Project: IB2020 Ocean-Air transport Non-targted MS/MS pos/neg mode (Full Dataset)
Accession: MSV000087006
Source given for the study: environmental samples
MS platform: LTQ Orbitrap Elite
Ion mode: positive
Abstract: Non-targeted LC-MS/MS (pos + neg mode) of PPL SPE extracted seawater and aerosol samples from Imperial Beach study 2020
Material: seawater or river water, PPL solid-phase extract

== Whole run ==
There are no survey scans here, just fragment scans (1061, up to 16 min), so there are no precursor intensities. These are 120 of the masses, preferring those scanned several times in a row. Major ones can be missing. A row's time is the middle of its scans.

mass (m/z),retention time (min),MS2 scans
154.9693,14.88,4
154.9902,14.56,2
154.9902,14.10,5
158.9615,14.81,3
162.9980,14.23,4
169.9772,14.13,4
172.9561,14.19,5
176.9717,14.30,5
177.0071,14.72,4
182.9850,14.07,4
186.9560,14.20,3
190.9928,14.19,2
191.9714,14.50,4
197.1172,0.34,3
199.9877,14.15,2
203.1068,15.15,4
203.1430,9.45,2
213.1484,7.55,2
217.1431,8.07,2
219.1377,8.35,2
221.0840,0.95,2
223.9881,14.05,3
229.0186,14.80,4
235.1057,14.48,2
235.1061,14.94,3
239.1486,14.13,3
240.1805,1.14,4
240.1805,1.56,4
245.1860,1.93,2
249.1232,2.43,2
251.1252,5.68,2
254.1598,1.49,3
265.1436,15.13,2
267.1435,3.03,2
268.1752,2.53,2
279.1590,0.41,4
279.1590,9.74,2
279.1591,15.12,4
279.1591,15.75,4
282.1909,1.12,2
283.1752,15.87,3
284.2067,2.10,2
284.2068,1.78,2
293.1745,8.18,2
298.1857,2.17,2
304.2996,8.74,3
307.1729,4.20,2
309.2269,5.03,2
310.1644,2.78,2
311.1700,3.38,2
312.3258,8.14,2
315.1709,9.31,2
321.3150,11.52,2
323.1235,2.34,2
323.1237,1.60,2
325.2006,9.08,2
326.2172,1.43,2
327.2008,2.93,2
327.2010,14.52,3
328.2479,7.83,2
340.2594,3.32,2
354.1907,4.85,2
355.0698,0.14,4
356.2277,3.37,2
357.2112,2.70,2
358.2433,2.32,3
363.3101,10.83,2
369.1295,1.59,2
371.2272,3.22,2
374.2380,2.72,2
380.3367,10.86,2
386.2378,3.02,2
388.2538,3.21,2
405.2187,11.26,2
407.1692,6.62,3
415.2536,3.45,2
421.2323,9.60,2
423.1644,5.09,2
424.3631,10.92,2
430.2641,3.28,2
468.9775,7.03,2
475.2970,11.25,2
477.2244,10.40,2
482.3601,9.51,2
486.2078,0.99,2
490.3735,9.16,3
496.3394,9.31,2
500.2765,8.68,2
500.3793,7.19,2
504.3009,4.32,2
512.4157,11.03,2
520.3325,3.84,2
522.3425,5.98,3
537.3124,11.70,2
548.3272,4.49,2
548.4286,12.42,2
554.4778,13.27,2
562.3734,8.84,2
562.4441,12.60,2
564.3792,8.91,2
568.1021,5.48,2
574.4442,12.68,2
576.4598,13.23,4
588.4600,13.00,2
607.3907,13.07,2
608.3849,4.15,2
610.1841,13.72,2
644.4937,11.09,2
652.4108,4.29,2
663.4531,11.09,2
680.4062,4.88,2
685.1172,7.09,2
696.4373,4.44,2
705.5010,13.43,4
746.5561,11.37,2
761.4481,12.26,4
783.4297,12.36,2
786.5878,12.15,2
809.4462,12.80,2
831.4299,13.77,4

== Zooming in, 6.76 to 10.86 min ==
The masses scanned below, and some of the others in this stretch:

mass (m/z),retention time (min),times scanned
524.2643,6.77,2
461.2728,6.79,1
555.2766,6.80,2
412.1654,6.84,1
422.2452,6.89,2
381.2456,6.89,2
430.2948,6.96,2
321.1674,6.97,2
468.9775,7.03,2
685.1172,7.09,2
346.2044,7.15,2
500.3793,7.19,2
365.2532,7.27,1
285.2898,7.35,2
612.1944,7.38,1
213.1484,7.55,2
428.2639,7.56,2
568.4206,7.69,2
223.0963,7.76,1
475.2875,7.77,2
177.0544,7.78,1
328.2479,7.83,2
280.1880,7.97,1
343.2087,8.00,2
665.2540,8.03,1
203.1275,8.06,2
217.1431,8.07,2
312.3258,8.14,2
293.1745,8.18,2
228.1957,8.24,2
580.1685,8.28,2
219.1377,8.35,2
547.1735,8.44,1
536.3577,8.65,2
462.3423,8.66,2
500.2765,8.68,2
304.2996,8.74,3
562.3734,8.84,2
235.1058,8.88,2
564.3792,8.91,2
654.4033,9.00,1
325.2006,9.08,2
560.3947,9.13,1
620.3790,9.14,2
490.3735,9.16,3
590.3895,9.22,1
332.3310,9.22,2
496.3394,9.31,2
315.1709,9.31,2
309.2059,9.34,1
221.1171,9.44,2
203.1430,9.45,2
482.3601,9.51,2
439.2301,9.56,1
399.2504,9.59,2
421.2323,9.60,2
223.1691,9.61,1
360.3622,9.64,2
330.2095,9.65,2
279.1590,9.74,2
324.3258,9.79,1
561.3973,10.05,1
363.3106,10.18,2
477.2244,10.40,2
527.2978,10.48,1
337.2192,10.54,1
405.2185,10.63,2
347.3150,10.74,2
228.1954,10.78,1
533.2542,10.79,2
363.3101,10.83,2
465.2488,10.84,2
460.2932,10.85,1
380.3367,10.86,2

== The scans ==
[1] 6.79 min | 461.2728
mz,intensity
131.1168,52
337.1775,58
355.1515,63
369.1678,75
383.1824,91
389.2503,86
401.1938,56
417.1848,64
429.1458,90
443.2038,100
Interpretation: Tentative composition C21H42NaO9+. A better scan would help confirm this.

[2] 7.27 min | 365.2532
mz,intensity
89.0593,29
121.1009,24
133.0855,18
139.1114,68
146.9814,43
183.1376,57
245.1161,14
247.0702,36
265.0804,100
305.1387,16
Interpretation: C18H37O7+; most likely C18H36O7 as [M+H]+. No structure assigned.

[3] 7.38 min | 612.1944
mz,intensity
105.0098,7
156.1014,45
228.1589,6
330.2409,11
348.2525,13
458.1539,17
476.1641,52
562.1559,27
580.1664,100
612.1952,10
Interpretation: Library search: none. No confident formula. Precursor loses CH4O to 580.1664. Small ions: 156.1014 C8H14NO2+.

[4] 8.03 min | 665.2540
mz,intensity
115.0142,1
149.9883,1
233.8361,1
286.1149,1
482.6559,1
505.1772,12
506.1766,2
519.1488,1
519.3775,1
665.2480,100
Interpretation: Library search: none. No confident formula.

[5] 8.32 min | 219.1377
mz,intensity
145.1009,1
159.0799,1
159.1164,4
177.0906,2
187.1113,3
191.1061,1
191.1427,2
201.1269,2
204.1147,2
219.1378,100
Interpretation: Composition C14H19O2+; not identified further. A better scan would help confirm this. Confidence 0.98.
Peak assignments:
- 145.1009: C11H13+ (loss of C3H6O2)
- 159.0799: C11H11O+ (loss of C3H8O)
- 159.1164: C12H15+ (loss of C2H4O2)
- 177.0906: C11H13O2+ (loss of C3H6)
- 187.1113: C13H15O+ (loss of CH4O)
- 191.1061: C12H15O2+ (loss of C2H4)
- 191.1427: C13H19O+ (loss of CO)
- 201.1269: C14H17O+ (loss of H2O)
- 219.1378: precursor

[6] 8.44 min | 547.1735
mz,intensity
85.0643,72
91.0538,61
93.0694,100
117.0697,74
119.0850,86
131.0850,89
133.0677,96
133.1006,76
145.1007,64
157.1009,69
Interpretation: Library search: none. Formula candidates: C26H31N2O9S+, score 0.16. Small ions: 157.1009 C12H13+, 145.1007 C11H13+, 133.1006 C10H13+, 131.0850 C10H11+, 119.0850 C9H11+, 117.0697 C9H9+, 93.0694 C7H9+, 91.0538 C7H7+, 85.0643 C5H9O+.

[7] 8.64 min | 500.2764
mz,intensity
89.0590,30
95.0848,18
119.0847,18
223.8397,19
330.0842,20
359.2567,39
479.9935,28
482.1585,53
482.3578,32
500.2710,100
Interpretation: Level 3: LPE 20:5 | C25H42NO7P | [M+H]+.
Peak assignments:
- 95.0848: C7H11+
- 119.0847: C9H11+
- 330.0842: C14H19O7P+•
- 359.2567: C23H35O3+
- 500.2710: precursor

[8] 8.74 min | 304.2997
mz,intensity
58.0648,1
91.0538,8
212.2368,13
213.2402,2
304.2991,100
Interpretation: Benzododecinium, CCCCCCCCCCCC[N+](C)(C)Cc1ccccc1 or a close isomer (C21H38N, [M]+). Confidence 0.93. Likely class: Benzene and substituted derivatives.
Peak assignments:
- 58.0648: C3H8N+
- 91.0538: C7H7+
- 212.2368: C14H30N+ (loss of C7H8)
- 304.2991: precursor

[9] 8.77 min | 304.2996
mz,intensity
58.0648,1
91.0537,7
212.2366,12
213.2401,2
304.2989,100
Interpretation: Benzododecinium, CCCCCCCCCCCC[N+](C)(C)Cc1ccccc1 or a close isomer (C21H38N, [M]+). Confidence 0.97. Likely class: Benzene and substituted derivatives.
Peak assignments:
- 58.0648: C3H8N+
- 91.0537: C7H7+
- 212.2366: C14H30N+ (loss of C7H8)
- 304.2989: precursor

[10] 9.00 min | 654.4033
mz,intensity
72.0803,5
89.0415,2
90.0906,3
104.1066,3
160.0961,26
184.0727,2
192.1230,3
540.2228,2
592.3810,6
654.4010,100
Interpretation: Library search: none. Formula candidates: C35H60NO8S+, score 0.76. Assuming C35H60NO8S+: peaks explained: 592.3810 C33H54NO8+, 192.1230 C8H18NO4+, 160.0961 C7H14NO3+, 104.1066 C5H14NO+, 90.0906 C4H12NO+, 89.0415 C4H9S+, 72.0803 C4H10N+.

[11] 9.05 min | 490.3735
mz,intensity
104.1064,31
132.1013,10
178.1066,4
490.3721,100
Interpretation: Composition C26H52NO7+; not identified further. Confidence 0.99.
Peak assignments:
- 104.1064: C5H14NO+
- 132.1013: C6H14NO2+
- 178.1066: C7H16NO4+
- 490.3721: precursor

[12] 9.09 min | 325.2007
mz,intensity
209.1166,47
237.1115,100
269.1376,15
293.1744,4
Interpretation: Tentative composition C18H29O5+. Confidence 0.84.
Peak assignments:
- 209.1166: C12H17O3+
- 237.1115: C13H17O4+ (loss of C5H12O)
- 269.1376: C14H21O5+ (loss of C4H8)
- 293.1744: C17H25O4+ (loss of CH4O)

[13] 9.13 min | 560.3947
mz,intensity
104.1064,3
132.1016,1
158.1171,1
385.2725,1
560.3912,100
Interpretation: Tentative composition C33H54NO6+. Confidence 0.71.
Peak assignments:
- 104.1064: C5H14NO+
- 132.1016: C6H14NO2+
- 158.1171: C8H16NO2+
- 385.2725: C25H37O3+
- 560.3912: precursor

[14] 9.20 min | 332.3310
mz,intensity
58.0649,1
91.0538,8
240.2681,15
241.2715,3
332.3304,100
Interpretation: Benzyl-dimethyl-tetradecylammonium, CCCCCCCCCCCCCC[N+](C)(C)Cc1ccccc1 or a close isomer (C23H42N, [M]+). Confidence 0.96.
Peak assignments:
- 58.0649: C3H8N+
- 91.0538: C7H7+
- 240.2681: C16H34N+ (loss of C7H8)
- 332.3304: precursor

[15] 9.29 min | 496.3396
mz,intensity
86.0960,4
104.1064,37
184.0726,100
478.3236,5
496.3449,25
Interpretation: [M+H]+ of LPC 16:0, C24H50NO7P (rule-based lipid annotation).
Peak assignments:
- 86.0960: C5H12N+
- 104.1064: C5H14NO+
- 184.0726: C5H15NO4P+

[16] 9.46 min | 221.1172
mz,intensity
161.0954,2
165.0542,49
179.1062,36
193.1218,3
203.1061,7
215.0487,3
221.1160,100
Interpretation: Composition C13H17O3+; not identified further. Confidence 1.00.
Peak assignments:
- 161.0954: C11H13O+ (loss of C2H4O2)
- 165.0542: C9H9O3+ (loss of C4H8)
- 179.1062: C11H15O2+ (loss of C2H2O)
- 193.1218: C12H17O2+ (loss of CO)
- 203.1061: C13H15O2+ (loss of H2O)
- 221.1160: precursor

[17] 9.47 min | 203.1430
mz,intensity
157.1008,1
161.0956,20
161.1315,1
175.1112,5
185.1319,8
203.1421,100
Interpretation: Composition C14H19O+; not identified further. Confidence 1.00.
Peak assignments:
- 157.1008: C12H13+ (loss of C2H6O)
- 161.0956: C11H13O+ (loss of C3H6)
- 161.1315: C12H17+ (loss of C2H2O)
- 175.1112: C12H15O+ (loss of C2H4)
- 185.1319: C14H17+ (loss of H2O)
- 203.1421: precursor

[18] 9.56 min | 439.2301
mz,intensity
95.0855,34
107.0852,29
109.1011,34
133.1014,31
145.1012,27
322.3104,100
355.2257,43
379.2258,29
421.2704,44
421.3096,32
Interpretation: Tentative composition C21H36NaO8+. Confidence 0.63.
Peak assignments:
- 95.0855: C7H11+
- 107.0852: C8H11+
- 109.1011: C8H13+
- 133.1014: C10H13+
- 145.1012: C11H13+

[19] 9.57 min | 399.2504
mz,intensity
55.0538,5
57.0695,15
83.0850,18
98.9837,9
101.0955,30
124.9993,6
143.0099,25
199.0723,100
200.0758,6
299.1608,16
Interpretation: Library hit: Tri(butoxyethyl)phosphate; C18H39O7P; [M+H]+; CCCCOCCOP(=O)(OCCOCCCC)OCCOCCCC.
Peak assignments:
- 57.0695: C4H9+
- 83.0850: C6H11+
- 98.9837: H4O4P+
- 101.0955: C6H13O+
- 124.9993: C2H6O4P+
- 143.0099: C2H8O5P+
- 199.0723: C6H16O5P+
- 299.1608: C12H28O6P+

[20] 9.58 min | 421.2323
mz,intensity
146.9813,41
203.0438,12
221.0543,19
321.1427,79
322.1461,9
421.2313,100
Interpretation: Appears at about the same time as scan 19, and together they fit one molecule, C18H39O7P, as [M+H]+ there and [M+Na]+ here. That would make the ion C18H39NaO7P+.
Structure candidates for C18H39O7P [M+Na]+, most likely first:
- Tri(butoxyethyl)phosphate, CCCCOCCOP(=O)(OCCOCCCC)OCCOCCCC 17%
- none of these 83%
Peak assignments:
- 146.9813: C2H5NaO4P+
- 203.0438: C6H13NaO4P+
- 221.0543: C6H15NaO5P+
- 321.1427: C12H27NaO6P+
- 421.2313: precursor

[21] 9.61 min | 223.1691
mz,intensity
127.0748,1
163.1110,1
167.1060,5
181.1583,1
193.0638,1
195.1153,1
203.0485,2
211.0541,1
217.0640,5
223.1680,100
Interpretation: C14H23O2+; most likely C14H22O2 as [M+H]+. No structure assigned.

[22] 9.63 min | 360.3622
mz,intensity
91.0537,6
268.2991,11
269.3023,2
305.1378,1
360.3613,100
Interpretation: Cetalkonium, CCCCCCCCCCCCCCCC[N+](C)(C)Cc1ccccc1 or a close isomer (C25H46N, [M]+). Confidence 0.97. Likely class: Benzene and substituted derivatives.
Peak assignments:
- 91.0537: C7H7+
- 268.2991: C18H38N+ (loss of C7H8)
- 360.3613: precursor

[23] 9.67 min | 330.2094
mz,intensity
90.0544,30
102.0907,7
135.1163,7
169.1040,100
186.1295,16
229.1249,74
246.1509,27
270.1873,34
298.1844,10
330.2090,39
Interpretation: C17H32NO3S+; most likely C17H31NO3S as [M+H]+. No structure assigned. Confidence 0.91. Likely class: Carboxylic acids and derivatives.
Peak assignments:
- 90.0544: C3H8NO2+
- 102.0907: C5H12NO+
- 135.1163: C10H15+
- 169.1040: C10H17S+
- 186.1295: C10H20NS+
- 229.1249: C12H21O2S+
- 246.1509: C12H24NO2S+ (loss of C5H8O)
- 270.1873: C15H28NOS+ (loss of C2H4O2)
- 330.2090: precursor

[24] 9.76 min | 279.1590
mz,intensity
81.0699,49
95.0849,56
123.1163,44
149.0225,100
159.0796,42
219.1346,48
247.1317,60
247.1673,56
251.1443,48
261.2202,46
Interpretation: Composition C16H23O4+; not identified further. Confidence 1.00.
Peak assignments:
- 81.0699: C6H9+
- 95.0849: C7H11+
- 123.1163: C9H15+
- 149.0225: C8H5O3+
- 159.0796: C11H11O+
- 247.1317: C15H19O3+ (loss of CH4O)

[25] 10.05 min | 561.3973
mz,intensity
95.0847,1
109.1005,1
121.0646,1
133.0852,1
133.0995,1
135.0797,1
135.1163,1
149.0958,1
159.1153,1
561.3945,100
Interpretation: C28H58NaO9+; most likely C28H58O9 as [M+Na]+. No structure assigned. Confidence 0.79.
Structure candidates for C28H58O9 [M+Na]+, most likely first:
- Octaethylene glycol monododecyl ether, CCCCCCCCCCCCOCCOCCOCCOCCOCCOCCOCCOCCO 49%
- none of these 51%
Peak assignments:
- 95.0847: C7H11+
- 109.1005: C8H13+
- 121.0646: C8H9O+
- 133.0852: C6H13O3+
- 135.0797: C9H11O+
- 135.1163: C10H15+
- 149.0958: C10H13O+
- 159.1153: C12H15+
- 561.3945: precursor

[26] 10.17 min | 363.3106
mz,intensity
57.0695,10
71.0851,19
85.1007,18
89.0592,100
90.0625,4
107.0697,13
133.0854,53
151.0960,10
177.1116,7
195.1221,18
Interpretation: [M+H]+, C20H42O5, CCCCCCCCCCCCOCCOCCOCCOCCO, 3,6,9,12-Tetraoxatetracosan-1-ol [level 2] Chain, branch and double-bond positions are not determined.
Peak assignments:
- 57.0695: C4H9+
- 71.0851: C5H11+
- 85.1007: C6H13+
- 107.0697: C4H11O3+
- 151.0960: C6H15O4+
- 195.1221: C8H19O5+

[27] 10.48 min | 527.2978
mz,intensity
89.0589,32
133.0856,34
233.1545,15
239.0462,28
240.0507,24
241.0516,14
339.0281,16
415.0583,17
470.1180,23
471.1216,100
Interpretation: Tentative composition C29H44NaO7+.

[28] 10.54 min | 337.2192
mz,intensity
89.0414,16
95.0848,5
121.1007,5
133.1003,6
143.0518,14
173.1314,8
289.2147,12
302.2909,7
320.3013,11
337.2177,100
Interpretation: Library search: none. Formula candidates: C20H33O2S+, score 0.75. Assuming C20H33O2S+: fragments: 289.2147 C19H29O2+, 173.1314 C13H17+, 143.0518 C7H11OS+, 133.1003 C10H13+, 121.1007 C9H13+, 95.0848 C7H11+, 89.0414 C4H9S+. Precursor loses CH4S to 289.2147.

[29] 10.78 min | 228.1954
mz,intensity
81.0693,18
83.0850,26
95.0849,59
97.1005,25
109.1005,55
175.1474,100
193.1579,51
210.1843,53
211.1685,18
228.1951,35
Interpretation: Composition C13H26NO2+; not identified further. Confidence 1.00. Likely class: Fatty Acyls.
Peak assignments:
- 81.0693: C6H9+
- 83.0850: C6H11+
- 95.0849: C7H11+
- 97.1005: C7H13+
- 109.1005: C8H13+
- 175.1474: C13H19+ (loss of 2 H2O + NH3)
- 193.1579: C13H21O+ (loss of H2O + NH3)
- 210.1843: C13H24NO+ (loss of H2O)
- 211.1685: C13H23O2+ (loss of NH3)
- 228.1951: precursor

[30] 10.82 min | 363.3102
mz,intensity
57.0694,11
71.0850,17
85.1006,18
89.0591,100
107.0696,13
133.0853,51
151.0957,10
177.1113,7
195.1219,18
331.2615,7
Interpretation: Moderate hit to 3,6,9,12-Tetraoxatetracosan-1-ol, C(COCCO)OCCOCCOCCCCCCCCCCCC; C20H42O5 as [M+H]+. The formula is firmer than the structure. Chain, branch and double-bond positions are not determined.
Peak assignments:
- 57.0694: C4H9+
- 71.0850: C5H11+
- 85.1006: C6H13+
- 107.0696: C4H11O3+
- 151.0957: C6H15O4+
- 195.1219: C8H19O5+

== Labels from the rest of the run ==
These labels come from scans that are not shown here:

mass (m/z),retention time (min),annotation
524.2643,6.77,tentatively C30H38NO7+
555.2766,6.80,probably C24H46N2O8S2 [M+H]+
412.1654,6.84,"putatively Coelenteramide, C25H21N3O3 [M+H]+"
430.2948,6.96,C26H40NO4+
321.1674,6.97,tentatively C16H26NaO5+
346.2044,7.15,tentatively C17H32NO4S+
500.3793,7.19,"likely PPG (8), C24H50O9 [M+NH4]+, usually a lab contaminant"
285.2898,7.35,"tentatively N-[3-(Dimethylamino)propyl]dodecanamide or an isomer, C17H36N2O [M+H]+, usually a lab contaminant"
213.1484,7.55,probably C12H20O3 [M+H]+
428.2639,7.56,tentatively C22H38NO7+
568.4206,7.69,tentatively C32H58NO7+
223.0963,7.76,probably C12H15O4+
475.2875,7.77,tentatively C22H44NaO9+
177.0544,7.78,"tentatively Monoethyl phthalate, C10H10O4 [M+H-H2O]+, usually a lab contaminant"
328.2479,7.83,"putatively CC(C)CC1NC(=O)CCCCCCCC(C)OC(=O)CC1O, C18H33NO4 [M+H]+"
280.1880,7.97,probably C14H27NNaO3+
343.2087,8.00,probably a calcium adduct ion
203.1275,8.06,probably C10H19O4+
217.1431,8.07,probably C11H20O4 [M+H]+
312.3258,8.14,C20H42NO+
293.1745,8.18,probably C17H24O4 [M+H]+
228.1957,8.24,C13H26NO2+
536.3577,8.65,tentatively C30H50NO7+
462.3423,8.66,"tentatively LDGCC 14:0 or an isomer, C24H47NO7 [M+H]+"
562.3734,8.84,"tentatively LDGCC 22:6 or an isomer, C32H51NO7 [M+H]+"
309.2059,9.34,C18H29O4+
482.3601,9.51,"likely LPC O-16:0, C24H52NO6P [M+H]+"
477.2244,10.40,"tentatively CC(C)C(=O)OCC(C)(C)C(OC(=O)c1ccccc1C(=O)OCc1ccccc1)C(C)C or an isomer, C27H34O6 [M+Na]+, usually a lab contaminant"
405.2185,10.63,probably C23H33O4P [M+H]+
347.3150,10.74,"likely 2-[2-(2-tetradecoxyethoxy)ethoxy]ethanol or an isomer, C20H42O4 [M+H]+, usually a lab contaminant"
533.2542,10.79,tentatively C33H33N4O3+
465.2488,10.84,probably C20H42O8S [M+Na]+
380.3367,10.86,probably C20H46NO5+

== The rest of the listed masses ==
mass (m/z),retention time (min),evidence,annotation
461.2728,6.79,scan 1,tentatively C21H42NaO9+
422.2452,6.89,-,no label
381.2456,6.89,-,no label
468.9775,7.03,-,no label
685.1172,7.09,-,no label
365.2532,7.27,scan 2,probably C18H36O7 [M+H]+
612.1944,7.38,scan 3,no label
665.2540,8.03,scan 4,no label
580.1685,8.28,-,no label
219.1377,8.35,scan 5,probably C14H19O2+
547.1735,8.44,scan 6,no label
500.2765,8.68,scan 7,"LPE 20:5, C25H42NO7P [M+H]+"
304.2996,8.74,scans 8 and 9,"Benzododecinium or an isomer, C21H38N [M]+, usually a lab contaminant"
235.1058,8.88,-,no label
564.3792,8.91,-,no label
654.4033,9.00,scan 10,no label
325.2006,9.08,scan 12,tentatively C18H29O5+
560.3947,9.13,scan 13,tentatively C33H54NO6+
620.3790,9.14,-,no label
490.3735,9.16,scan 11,C26H52NO7+
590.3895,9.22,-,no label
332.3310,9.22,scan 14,"Benzyl-dimethyl-tetradecylammonium or an isomer, C23H42N [M]+, usually a lab contaminant"
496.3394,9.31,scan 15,"LPC 16:0, C24H50NO7P [M+H]+"
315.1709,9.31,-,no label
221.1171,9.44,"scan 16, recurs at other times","C13H17O3+ (perhaps background, or a peak's tail)"
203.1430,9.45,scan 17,C14H19O+
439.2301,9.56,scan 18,tentatively C21H36NaO8+
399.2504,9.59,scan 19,"putatively Tri(butoxyethyl)phosphate, C18H39O7P [M+H]+, usually a lab contaminant"
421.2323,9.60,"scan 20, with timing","probably [M+Na]+ of the molecule that gives 399.2504 (putatively Tri(butoxyethyl)phosphate), usually a lab contaminant"
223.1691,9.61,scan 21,probably C14H22O2 [M+H]+
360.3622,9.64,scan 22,"Cetalkonium or an isomer, C25H46N [M]+, usually a lab contaminant"
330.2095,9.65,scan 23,probably C17H31NO3S [M+H]+
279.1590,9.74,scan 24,C16H23O4+
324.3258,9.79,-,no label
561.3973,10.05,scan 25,probably C28H58O9 [M+Na]+
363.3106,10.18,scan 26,"putatively 3,6,9,12-Tetraoxatetracosan-1-ol or an isomer, C20H42O5 [M+H]+, usually a lab contaminant"
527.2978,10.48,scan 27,tentatively C29H44NaO7+
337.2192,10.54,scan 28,no label
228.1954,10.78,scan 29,C13H26NO2+
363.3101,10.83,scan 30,"tentatively 3,6,9,12-Tetraoxatetracosan-1-ol or an isomer, C20H42O5 [M+H]+, usually a lab contaminant"
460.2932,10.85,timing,probably [M+NH4]+ of the molecule that gives 465.2488 (C20H42O8S)

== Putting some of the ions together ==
- At 9.59 min, 2 masses probably come from one molecule, putatively Tri(butoxyethyl)phosphate (C18H39O7P), usually a lab contaminant: 399.2504 [M+H]+ and 421.2323 [M+Na]+.
- At 10.84 min, 2 masses probably come from one molecule, C20H42O8S: 465.2488 [M+Na]+ and 460.2932 [M+NH4]+.